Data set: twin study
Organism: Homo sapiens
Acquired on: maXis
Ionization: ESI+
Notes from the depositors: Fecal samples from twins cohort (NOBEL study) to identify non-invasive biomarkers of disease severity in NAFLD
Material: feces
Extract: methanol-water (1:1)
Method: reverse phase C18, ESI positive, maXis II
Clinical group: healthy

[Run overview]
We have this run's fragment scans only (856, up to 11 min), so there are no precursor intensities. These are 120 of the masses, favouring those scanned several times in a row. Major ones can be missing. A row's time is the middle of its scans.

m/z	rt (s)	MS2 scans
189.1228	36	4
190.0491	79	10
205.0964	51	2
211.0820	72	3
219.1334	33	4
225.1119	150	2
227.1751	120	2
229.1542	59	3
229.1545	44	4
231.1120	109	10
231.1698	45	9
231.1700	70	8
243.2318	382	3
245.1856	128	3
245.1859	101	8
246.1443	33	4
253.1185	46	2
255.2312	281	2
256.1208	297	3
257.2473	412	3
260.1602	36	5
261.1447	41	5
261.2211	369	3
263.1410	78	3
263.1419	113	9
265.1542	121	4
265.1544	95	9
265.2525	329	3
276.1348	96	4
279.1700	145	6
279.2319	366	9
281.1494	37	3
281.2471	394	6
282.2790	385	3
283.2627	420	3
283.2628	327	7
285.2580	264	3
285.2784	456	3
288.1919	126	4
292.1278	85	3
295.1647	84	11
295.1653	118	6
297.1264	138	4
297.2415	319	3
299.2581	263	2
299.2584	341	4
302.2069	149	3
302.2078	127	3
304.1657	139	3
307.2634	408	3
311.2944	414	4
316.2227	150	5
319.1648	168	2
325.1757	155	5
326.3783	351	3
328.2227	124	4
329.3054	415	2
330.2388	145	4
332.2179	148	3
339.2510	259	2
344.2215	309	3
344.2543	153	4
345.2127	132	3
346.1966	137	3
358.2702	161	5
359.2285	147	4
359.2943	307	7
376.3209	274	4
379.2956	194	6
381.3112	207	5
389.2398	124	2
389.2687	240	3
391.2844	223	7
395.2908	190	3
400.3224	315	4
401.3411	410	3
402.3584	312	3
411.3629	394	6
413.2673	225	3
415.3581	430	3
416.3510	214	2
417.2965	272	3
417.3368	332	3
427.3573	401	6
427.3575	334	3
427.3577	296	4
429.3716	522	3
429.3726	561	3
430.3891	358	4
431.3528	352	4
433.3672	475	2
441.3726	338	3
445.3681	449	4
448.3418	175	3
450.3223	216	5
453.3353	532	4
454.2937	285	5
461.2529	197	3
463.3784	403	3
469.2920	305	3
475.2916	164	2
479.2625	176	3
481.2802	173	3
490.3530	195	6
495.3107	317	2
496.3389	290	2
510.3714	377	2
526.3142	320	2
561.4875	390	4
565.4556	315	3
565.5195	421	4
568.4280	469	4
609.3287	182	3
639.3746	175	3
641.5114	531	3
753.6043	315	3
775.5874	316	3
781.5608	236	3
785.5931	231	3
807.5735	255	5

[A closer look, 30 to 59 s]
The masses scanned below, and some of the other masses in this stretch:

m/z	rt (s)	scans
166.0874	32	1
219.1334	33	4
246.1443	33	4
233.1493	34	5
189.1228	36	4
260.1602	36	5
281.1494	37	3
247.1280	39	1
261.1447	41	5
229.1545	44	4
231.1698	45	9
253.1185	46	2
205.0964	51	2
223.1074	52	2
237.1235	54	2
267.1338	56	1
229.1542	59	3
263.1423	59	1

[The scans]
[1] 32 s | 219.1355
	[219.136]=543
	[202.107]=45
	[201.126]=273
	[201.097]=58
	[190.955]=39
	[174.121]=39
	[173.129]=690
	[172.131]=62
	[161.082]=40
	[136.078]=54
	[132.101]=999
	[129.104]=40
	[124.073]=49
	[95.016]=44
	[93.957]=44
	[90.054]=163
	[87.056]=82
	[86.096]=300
Mass differences fit CH2O2 to 173.129. By mass alone: 87.056 C3H7N2O+, 86.096 C5H12N+. Possible markers: 86.096 (leucine or isoleucine immonium). No confident formula. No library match.

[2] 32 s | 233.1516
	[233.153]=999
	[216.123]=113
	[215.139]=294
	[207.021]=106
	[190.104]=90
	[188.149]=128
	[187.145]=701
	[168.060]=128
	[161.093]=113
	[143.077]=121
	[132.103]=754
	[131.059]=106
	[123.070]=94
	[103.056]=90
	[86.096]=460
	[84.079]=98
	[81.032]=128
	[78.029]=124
Mass differences fit CH2O2 to 187.145. By mass alone: 86.096 C5H12N+. Possible markers: 86.096 (leucine or isoleucine immonium). No confident formula. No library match.

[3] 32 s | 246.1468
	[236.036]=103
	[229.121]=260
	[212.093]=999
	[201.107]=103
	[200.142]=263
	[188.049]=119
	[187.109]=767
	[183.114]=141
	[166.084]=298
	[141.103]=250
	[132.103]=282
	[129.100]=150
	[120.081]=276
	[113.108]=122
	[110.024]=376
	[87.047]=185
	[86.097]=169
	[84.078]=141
By mass alone: 120.081 C8H10N+, 113.108 C6H13N2+, 110.024 C5H4NO2+, 86.097 C5H12N+. Possible markers: 120.081 (phenylalanine immonium), 86.097 (leucine or isoleucine immonium). No confident formula. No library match.

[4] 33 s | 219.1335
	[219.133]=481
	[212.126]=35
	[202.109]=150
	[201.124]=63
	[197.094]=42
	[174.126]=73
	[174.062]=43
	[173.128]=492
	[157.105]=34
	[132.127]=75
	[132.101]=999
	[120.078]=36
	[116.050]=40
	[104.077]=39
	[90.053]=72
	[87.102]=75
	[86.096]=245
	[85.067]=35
C9H19N2O4+; most likely C9H18N2O4 as [M+H]+. No structure assigned. Likely class: Carboxylic acids and derivatives. A better scan would help confirm this.
Peaks: 219.133 C9H19N2O4+ precursor | 173.128 C8H17N2O2+ (loss of CH2O2) | 132.101 C6H14NO2+ (loss of C3H5NO2) | 116.050 C8H6N+ | 86.096 C5H12N+
Chance of each structure for C9H18N2O4 [M+H]+: Serylleucine, CC(C)CC(NC(=O)C(N)CO)C(=O)O (0.18) | CC(C)CC(NC(=O)C(O)CN)C(=O)O (0.10) | none of these (0.72)

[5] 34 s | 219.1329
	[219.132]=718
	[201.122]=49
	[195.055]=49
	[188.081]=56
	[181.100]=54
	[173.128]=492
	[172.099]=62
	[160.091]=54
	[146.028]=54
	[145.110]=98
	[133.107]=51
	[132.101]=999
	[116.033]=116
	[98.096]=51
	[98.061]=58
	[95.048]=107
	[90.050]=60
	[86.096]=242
[M+H]+ of C9H18N2O4; probably Serylleucine, CC(C)CC(NC(=O)C(N)CO)C(=O)O or a near isomer. Likely class: Carboxylic acids and derivatives.
Peaks: 219.132 C9H19N2O4+ precursor | 201.122 C9H17N2O3+ (loss of H2O) | 173.128 C8H17N2O2+ (loss of CH2O2) | 132.101 C6H14NO2+ (loss of C3H5NO2) | 116.033 C4H6NO3+ | 98.096 C6H12N+ | 95.048 C6H7O+ | 86.096 C5H12N+
Chance of each structure for C9H18N2O4 [M+H]+: Serylleucine, CC(C)CC(NC(=O)C(N)CO)C(=O)O (0.45) | Ser-Ile, CCC(C)C(NC(=O)C(N)CO)C(=O)O (0.09) | CC(C)CC(NC(=O)C(O)CN)C(=O)O (0.04) | none of these (0.42)

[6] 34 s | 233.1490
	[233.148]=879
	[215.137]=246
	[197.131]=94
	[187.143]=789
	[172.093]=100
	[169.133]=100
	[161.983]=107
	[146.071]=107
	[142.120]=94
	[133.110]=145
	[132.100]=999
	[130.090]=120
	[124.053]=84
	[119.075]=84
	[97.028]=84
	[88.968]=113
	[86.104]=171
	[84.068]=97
C10H21N2O4+; most likely C10H20N2O4 as [M+H]+. No structure assigned. Likely class: Carboxylic acids and derivatives.
Peaks: 233.148 C10H21N2O4+ precursor | 215.137 C10H19N2O3+ (loss of H2O) | 187.143 C9H19N2O2+ (loss of CH2O2) | 169.133 C9H17N2O+ (loss of CH2O2 + H2O) | 132.100 C6H14NO2+ | 97.028 C5H5O2+
Chance of each structure for C10H20N2O4 [M+H]+: 2-[(3-amino-2-hydroxybutanoyl)amino]-4-methylpentanoic acid, CC(C)CC(NC(=O)C(O)C(C)N)C(=O)O (0.39) | Threonylleucine, CC(C)CC(NC(=O)C(N)C(C)O)C(=O)O (0.14) | none of these (0.47)

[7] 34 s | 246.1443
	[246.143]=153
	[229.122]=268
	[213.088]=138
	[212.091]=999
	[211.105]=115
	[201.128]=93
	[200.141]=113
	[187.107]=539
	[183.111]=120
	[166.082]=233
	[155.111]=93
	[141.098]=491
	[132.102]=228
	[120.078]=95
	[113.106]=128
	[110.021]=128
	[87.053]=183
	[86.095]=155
Composition C10H20N3O4+; not identified further. A better scan would help confirm this.

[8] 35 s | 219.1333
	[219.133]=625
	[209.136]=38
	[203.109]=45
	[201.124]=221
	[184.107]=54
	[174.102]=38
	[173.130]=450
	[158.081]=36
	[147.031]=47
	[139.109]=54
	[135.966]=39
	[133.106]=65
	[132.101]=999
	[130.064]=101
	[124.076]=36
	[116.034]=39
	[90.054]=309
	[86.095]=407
Tentatively Serylleucine, CC(C)CC(NC(=O)C(N)CO)C(=O)O or a related isomer (C9H18N2O4, [M+H]+). Likely class: Carboxylic acids and derivatives. A better scan would help confirm this.
Peaks: 219.133 C9H19N2O4+ precursor | 132.101 C6H14NO2+ (loss of C3H5NO2) | 130.064 C9H8N+ | 90.054 C3H8NO2+ | 86.095 C5H12N+
Chance of each structure for C9H18N2O4 [M+H]+: Serylleucine, CC(C)CC(NC(=O)C(N)CO)C(=O)O (0.40) | Ser-Ile, CCC(C)C(NC(=O)C(N)CO)C(=O)O (0.09) | CC(C)CC(NC(=O)C(O)CN)C(=O)O (0.04) | none of these (0.47)

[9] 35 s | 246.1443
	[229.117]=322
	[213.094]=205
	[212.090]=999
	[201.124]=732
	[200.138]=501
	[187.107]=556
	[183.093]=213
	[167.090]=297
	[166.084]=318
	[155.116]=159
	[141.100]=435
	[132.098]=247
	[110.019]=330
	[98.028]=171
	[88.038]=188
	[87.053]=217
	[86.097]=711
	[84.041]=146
C10H20N3O4+; most likely C10H19N3O4 as [M+H]+. No structure assigned.

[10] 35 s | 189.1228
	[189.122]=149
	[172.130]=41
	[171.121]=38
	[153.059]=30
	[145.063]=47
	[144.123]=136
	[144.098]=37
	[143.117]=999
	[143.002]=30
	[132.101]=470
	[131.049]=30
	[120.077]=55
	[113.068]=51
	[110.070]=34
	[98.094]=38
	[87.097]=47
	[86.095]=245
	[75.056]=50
[M+H]+ of C8H16N2O3; probably Gly-Leu, CC(C)CC(NC(=O)CN)C(=O)O or a near isomer. Likely class: Carboxylic acids and derivatives. A better scan would help confirm this.
Peaks: 189.122 C8H17N2O3+ precursor | 143.117 C7H15N2O+ (loss of CH2O2) | 132.101 C6H14NO2+ (loss of C2H3NO) | 86.095 C5H12N+

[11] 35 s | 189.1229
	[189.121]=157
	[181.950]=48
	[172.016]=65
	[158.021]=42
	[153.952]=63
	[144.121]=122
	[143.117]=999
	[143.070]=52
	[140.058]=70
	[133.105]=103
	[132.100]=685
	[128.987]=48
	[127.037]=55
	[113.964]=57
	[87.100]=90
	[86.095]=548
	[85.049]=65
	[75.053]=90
Composition C8H17N2O3+; not identified further. A better scan would help confirm this. Some main peaks are unassigned, so the spectrum may be mixed.

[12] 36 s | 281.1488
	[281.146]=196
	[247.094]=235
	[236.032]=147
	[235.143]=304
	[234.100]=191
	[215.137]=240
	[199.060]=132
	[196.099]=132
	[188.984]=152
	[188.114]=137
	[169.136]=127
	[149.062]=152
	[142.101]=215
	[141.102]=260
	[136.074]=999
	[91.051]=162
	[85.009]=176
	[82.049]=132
Tentatively Tyrosyl-Valine, CC(C)C(NC(=O)C(N)Cc1ccc(O)cc1)C(=O)O or a related isomer (C14H20N2O4, [M+H]+). Likely class: Carboxylic acids and derivatives. A better scan would help confirm this.
Peaks: 281.146 C14H21N2O4+ precursor | 235.143 C13H19N2O2+ (loss of CH2O2) | 234.100 C12H14N2O3+• | 215.137 C10H19N2O3+ (loss of C4H2O) | 196.099 C13H12N2+• | 141.102 C7H13N2O+ | 136.074 C8H10NO+
Chance of each structure for C14H20N2O4 [M+H]+: Tyrosyl-Valine, CC(C)C(NC(=O)C(N)Cc1ccc(O)cc1)C(=O)O (0.29) | none of these (0.71)

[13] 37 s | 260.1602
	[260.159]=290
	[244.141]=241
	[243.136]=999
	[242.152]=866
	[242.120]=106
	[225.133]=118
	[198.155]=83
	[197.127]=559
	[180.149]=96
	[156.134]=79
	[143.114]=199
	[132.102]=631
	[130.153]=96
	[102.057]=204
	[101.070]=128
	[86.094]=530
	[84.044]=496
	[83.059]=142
Composition C11H22N3O4+; not identified further.

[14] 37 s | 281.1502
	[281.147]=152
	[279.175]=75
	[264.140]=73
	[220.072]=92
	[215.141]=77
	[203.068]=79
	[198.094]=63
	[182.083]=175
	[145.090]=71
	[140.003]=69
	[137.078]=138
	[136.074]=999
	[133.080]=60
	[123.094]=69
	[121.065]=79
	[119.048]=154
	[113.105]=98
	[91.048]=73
Tentative composition C14H21N2O4+. A better scan would help confirm this.

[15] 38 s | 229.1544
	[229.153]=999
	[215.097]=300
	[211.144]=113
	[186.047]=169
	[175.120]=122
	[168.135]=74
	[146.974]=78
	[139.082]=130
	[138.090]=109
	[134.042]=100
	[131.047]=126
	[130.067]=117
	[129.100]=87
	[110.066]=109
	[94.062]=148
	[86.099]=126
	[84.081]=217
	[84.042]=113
Tentative composition C11H21N2O3+.

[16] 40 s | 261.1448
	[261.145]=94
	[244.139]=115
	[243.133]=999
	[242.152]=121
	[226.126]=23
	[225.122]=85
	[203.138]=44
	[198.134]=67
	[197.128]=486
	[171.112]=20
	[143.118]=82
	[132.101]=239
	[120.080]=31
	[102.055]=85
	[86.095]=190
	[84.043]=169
Tentatively Glu-Leu, CC(C)CC(NC(=O)C(N)CCC(=O)O)C(=O)O or a related isomer (C11H20N2O5, [M+H]+). Likely class: Carboxylic acids and derivatives.
Peaks: 261.145 C11H21N2O5+ precursor | 243.133 C11H19N2O4+ (loss of H2O) | 225.122 C11H17N2O3+ (loss of 2 H2O) | 203.138 C9H19N2O3+ (loss of C2H2O2) | 197.128 C10H17N2O2+ (loss of CH2O2 + H2O) | 132.101 C6H14NO2+ | 102.055 C4H8NO2+ | 86.095 C5H12N+ | 84.043 C4H6NO+
Chance of each structure for C11H20N2O5 [M+H]+: Glu-Leu, CC(C)CC(NC(=O)C(N)CCC(=O)O)C(=O)O (0.18) | glutamylisoleucine, CCC(C)C(NC(=O)C(N)CCC(=O)O)C(=O)O (0.14) | gamma-Glutamylleucine, CC(C)CC(NC(=O)CCC(N)C(=O)O)C(=O)O (0.05) | none of these (0.63)

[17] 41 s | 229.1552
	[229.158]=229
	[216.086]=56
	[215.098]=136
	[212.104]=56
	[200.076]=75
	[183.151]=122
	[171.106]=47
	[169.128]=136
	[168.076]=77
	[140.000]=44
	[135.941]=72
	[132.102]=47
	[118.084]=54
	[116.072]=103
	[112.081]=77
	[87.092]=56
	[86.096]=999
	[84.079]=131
C11H21N2O3+; most likely C11H20N2O3 as [M+H]+. No structure assigned. Likely class: Carboxylic acids and derivatives. A better scan would help confirm this.
Peaks: 87.092 C4H11N2+ | 86.096 C5H12N+

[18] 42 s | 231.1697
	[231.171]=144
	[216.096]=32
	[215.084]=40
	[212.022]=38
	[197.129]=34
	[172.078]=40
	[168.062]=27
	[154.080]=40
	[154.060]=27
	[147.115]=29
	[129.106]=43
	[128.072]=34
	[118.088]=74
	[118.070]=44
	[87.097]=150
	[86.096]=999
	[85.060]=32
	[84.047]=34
C11H23N2O3+; most likely C11H22N2O3 as [M+H]+. No structure assigned. Likely class: Carboxylic acids and derivatives. A better scan would help confirm this.
Peaks: 231.171 C11H23N2O3+ precursor | 86.096 C5H12N+

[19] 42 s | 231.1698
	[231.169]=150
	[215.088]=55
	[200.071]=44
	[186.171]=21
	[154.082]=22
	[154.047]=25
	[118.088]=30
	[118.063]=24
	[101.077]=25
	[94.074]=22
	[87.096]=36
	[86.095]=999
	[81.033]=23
C11H23N2O3+; most likely C11H22N2O3 as [M+H]+. No structure assigned. Likely class: Carboxylic acids and derivatives. A better scan would help confirm this.
Peaks: 231.169 C11H23N2O3+ precursor | 86.095 C5H12N+

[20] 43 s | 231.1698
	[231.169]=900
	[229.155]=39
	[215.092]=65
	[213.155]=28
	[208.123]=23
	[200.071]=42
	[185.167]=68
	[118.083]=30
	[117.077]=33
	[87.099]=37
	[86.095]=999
[M+H]+ of C11H22N2O3; probably ValylIsoleucine, CCC(C)C(NC(=O)C(N)C(C)C)C(=O)O or a near isomer. Likely class: Carboxylic acids and derivatives. A better scan would help confirm this.
Peaks: 231.169 C11H23N2O3+ precursor | 86.095 C5H12N+

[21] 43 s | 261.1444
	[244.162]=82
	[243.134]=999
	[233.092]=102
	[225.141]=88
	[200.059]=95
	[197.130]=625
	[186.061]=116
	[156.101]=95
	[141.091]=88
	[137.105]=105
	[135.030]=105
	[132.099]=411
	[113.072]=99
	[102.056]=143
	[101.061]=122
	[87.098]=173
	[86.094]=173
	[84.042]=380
Composition C11H21N2O5+; not identified further. A better scan would help confirm this.

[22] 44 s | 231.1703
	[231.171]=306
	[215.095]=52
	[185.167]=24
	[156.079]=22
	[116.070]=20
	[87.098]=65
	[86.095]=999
[M+H]+ of C11H22N2O3; probably ValylIsoleucine, CCC(C)C(NC(=O)C(N)C(C)C)C(=O)O or a near isomer. Likely class: Carboxylic acids and derivatives. A better scan would help confirm this.
Peaks: 231.171 C11H23N2O3+ precursor | 86.095 C5H12N+

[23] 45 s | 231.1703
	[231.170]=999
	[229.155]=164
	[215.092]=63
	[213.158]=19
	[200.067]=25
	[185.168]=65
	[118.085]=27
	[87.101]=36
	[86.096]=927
Tentatively H-Ile-Val-OH, CCC(C)C(N)C(=O)NC(C(=O)O)C(C)C or a related isomer (C11H22N2O3, [M+H]+). Likely class: Carboxylic acids and derivatives.
Peaks: 231.170 C11H23N2O3+ precursor | 86.096 C5H12N+
Chance of each structure for C11H22N2O3 [M+H]+: H-Ile-Val-OH, CCC(C)C(N)C(=O)NC(C(=O)O)C(C)C (0.49) | Leucylvaline, CC(C)CC(N)C(=O)NC(C(=O)O)C(C)C (0.06) | none of these (0.45)

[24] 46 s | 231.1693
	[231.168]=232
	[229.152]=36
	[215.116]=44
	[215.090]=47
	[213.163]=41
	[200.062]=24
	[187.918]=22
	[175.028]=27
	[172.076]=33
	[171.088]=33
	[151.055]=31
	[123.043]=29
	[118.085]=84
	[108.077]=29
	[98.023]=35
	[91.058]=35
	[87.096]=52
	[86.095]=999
C11H23N2O3+; most likely C11H22N2O3 as [M+H]+. No structure assigned. Likely class: Carboxylic acids and derivatives. A better scan would help confirm this.
Peaks: 231.168 C11H23N2O3+ precursor | 118.085 C5H12NO2+ | 86.095 C5H12N+
Chance of each structure for C11H22N2O3 [M+H]+: H-Ile-Val-OH, CCC(C)C(N)C(=O)NC(C(=O)O)C(C)C (0.12) | Leucylvaline, CC(C)CC(N)C(=O)NC(C(=O)O)C(C)C (0.06) | none of these (0.82)

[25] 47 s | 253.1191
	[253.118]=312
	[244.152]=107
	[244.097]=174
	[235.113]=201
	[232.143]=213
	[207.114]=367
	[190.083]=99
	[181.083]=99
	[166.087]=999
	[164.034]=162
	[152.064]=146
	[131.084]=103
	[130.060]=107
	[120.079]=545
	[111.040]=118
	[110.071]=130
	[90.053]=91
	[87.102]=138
Tentative composition C12H17N2O4+. Likely class: Carboxylic acids and derivatives.
Peaks: 253.118 C12H17N2O4+ precursor | 166.087 C9H12NO2+ (loss of C3H5NO2) | 164.034 C8H6NO3+ (loss of C4H11NO) | 131.084 C10H11+ | 120.079 C8H10N+
Chance of each structure for C12H16N2O4 [M+H]+: Ser-phe, NC(CO)C(=O)NC(Cc1ccccc1)C(=O)O (0.15) | none of these (0.85)

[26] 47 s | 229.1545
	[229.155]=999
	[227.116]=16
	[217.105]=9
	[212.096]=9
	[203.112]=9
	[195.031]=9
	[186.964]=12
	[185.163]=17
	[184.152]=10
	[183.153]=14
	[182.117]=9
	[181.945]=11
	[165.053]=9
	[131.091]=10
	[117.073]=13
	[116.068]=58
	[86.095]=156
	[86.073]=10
C11H21N2O3+; most likely C11H20N2O3 as [M+H]+. No structure assigned. Likely class: Carboxylic acids and derivatives.
Peaks: 229.155 C11H21N2O3+ precursor | 185.163 C10H21N2O+ (loss of CO2) | 182.117 C10H16NO2+ (loss of CH5NO) | 86.095 C5H12N+
Chance of each structure for C11H20N2O3 [M+H]+: Leucylproline, CC(C)CC(N)C(=O)N1CCCC1C(=O)O (0.05) | H-Ile-Pro-OH, CCC(C)C(N)C(=O)N1CCCC1C(=O)O (0.05) | none of these (0.90)

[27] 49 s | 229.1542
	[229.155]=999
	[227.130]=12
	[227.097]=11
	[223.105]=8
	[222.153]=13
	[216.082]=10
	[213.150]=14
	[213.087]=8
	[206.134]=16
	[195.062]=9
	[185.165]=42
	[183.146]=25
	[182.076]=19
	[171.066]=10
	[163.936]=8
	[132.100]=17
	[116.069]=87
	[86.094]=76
C11H21N2O3+; most likely C11H20N2O3 as [M+H]+. No structure assigned.

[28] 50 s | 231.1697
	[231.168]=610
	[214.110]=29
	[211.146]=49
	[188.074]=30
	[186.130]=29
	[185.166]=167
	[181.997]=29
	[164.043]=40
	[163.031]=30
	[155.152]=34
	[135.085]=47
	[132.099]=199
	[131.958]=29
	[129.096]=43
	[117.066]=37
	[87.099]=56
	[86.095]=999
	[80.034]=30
C11H23N2O3+; most likely C11H22N2O3 as [M+H]+. No structure assigned. Likely class: Carboxylic acids and derivatives. A better scan would help confirm this.
Peaks: 231.168 C11H23N2O3+ precursor | 86.095 C5H12N+

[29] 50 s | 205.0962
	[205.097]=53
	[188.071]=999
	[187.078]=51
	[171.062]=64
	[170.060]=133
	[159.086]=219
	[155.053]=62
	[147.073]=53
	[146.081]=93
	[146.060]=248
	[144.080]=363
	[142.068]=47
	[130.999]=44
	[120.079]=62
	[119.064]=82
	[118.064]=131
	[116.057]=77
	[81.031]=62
Likely Tryptophan, NC(Cc1c[nH]c2ccccc12)C(=O)O (C11H12N2O2, [M+H]+). Likely class: Indoles and derivatives.
Peaks: 205.097 C11H13N2O2+ precursor | 188.071 C11H10NO2+ (loss of NH3) | 170.060 C11H8NO+ (loss of H2O + NH3) | 146.060 C9H8NO+ (loss of C2H5NO) | 144.080 C10H10N+ (loss of CH3NO2) | 118.064 C8H8N+ (*c1c[nH]c2ccccc12)
Chance of each structure for C11H12N2O2 [M+H]+: Tryptophan, NC(Cc1c[nH]c2ccccc12)C(=O)O (0.88) | none of these (0.12)

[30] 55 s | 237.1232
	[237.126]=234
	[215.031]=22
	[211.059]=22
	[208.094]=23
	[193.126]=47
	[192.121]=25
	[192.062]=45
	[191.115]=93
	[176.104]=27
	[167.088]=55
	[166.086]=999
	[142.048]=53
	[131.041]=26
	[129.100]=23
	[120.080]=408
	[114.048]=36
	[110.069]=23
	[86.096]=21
C12H17N2O3+; most likely C12H16N2O3 as [M+H]+. No structure assigned. Likely class: Carboxylic acids and derivatives. A better scan would help confirm this.
Peaks: 166.086 C9H12NO2+ (loss of C3H5NO) | 142.048 C6H8NO3+ (loss of C6H9N) | 120.080 C8H10N+
Chance of each structure for C12H16N2O3 [M+H]+: Ala-phe, CC(N)C(=O)NC(Cc1ccccc1)C(=O)O (0.23) | beta-Ala-Phe, NCCC(=O)NC(Cc1ccccc1)C(=O)O (0.05) | none of these (0.72)

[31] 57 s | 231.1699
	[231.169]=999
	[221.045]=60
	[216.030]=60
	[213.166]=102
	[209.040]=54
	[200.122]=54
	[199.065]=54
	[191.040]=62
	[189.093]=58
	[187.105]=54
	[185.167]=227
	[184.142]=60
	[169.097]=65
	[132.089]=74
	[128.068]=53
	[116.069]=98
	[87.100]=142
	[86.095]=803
C11H23N2O3+; most likely C11H22N2O3 as [M+H]+. No structure assigned. Likely class: Carboxylic acids and derivatives.
Peaks: 231.169 C11H23N2O3+ precursor | 169.097 C8H13N2O2+ | 116.069 C5H10NO2+ | 86.095 C5H12N+
Chance of each structure for C11H22N2O3 [M+H]+: Leucylvaline, CC(C)CC(N)C(=O)NC(C(=O)O)C(C)C (0.10) | H-Ile-Val-OH, CCC(C)C(N)C(=O)NC(C(=O)O)C(C)C (0.05) | none of these (0.85)

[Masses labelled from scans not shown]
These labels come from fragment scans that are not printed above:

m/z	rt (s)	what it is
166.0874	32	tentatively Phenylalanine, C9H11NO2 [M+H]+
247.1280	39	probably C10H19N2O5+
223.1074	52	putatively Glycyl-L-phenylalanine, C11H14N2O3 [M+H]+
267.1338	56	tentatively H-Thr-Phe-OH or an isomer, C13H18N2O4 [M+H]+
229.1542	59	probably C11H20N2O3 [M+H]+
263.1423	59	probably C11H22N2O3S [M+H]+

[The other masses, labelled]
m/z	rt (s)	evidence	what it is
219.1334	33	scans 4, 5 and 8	likely Serylleucine or an isomer, C9H18N2O4 [M+H]+
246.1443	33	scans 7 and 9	probably C10H19N3O4 [M+H]+
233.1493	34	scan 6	probably C10H20N2O4 [M+H]+
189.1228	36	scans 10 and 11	likely Gly-Leu or an isomer, C8H16N2O3 [M+H]+
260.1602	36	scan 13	probably C11H22N3O4+
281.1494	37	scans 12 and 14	tentatively Tyrosyl-Valine or an isomer, C14H20N2O4 [M+H]+
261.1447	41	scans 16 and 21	tentatively Glu-Leu or an isomer, C11H20N2O5 [M+H]+
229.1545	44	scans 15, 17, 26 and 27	probably C11H20N2O3 [M+H]+
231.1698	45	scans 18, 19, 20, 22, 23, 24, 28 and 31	likely ValylIsoleucine or an isomer, C11H22N2O3 [M+H]+
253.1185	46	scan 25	tentatively C12H17N2O4+
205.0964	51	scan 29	likely Tryptophan, C11H12N2O2 [M+H]+
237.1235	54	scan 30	probably C12H16N2O3 [M+H]+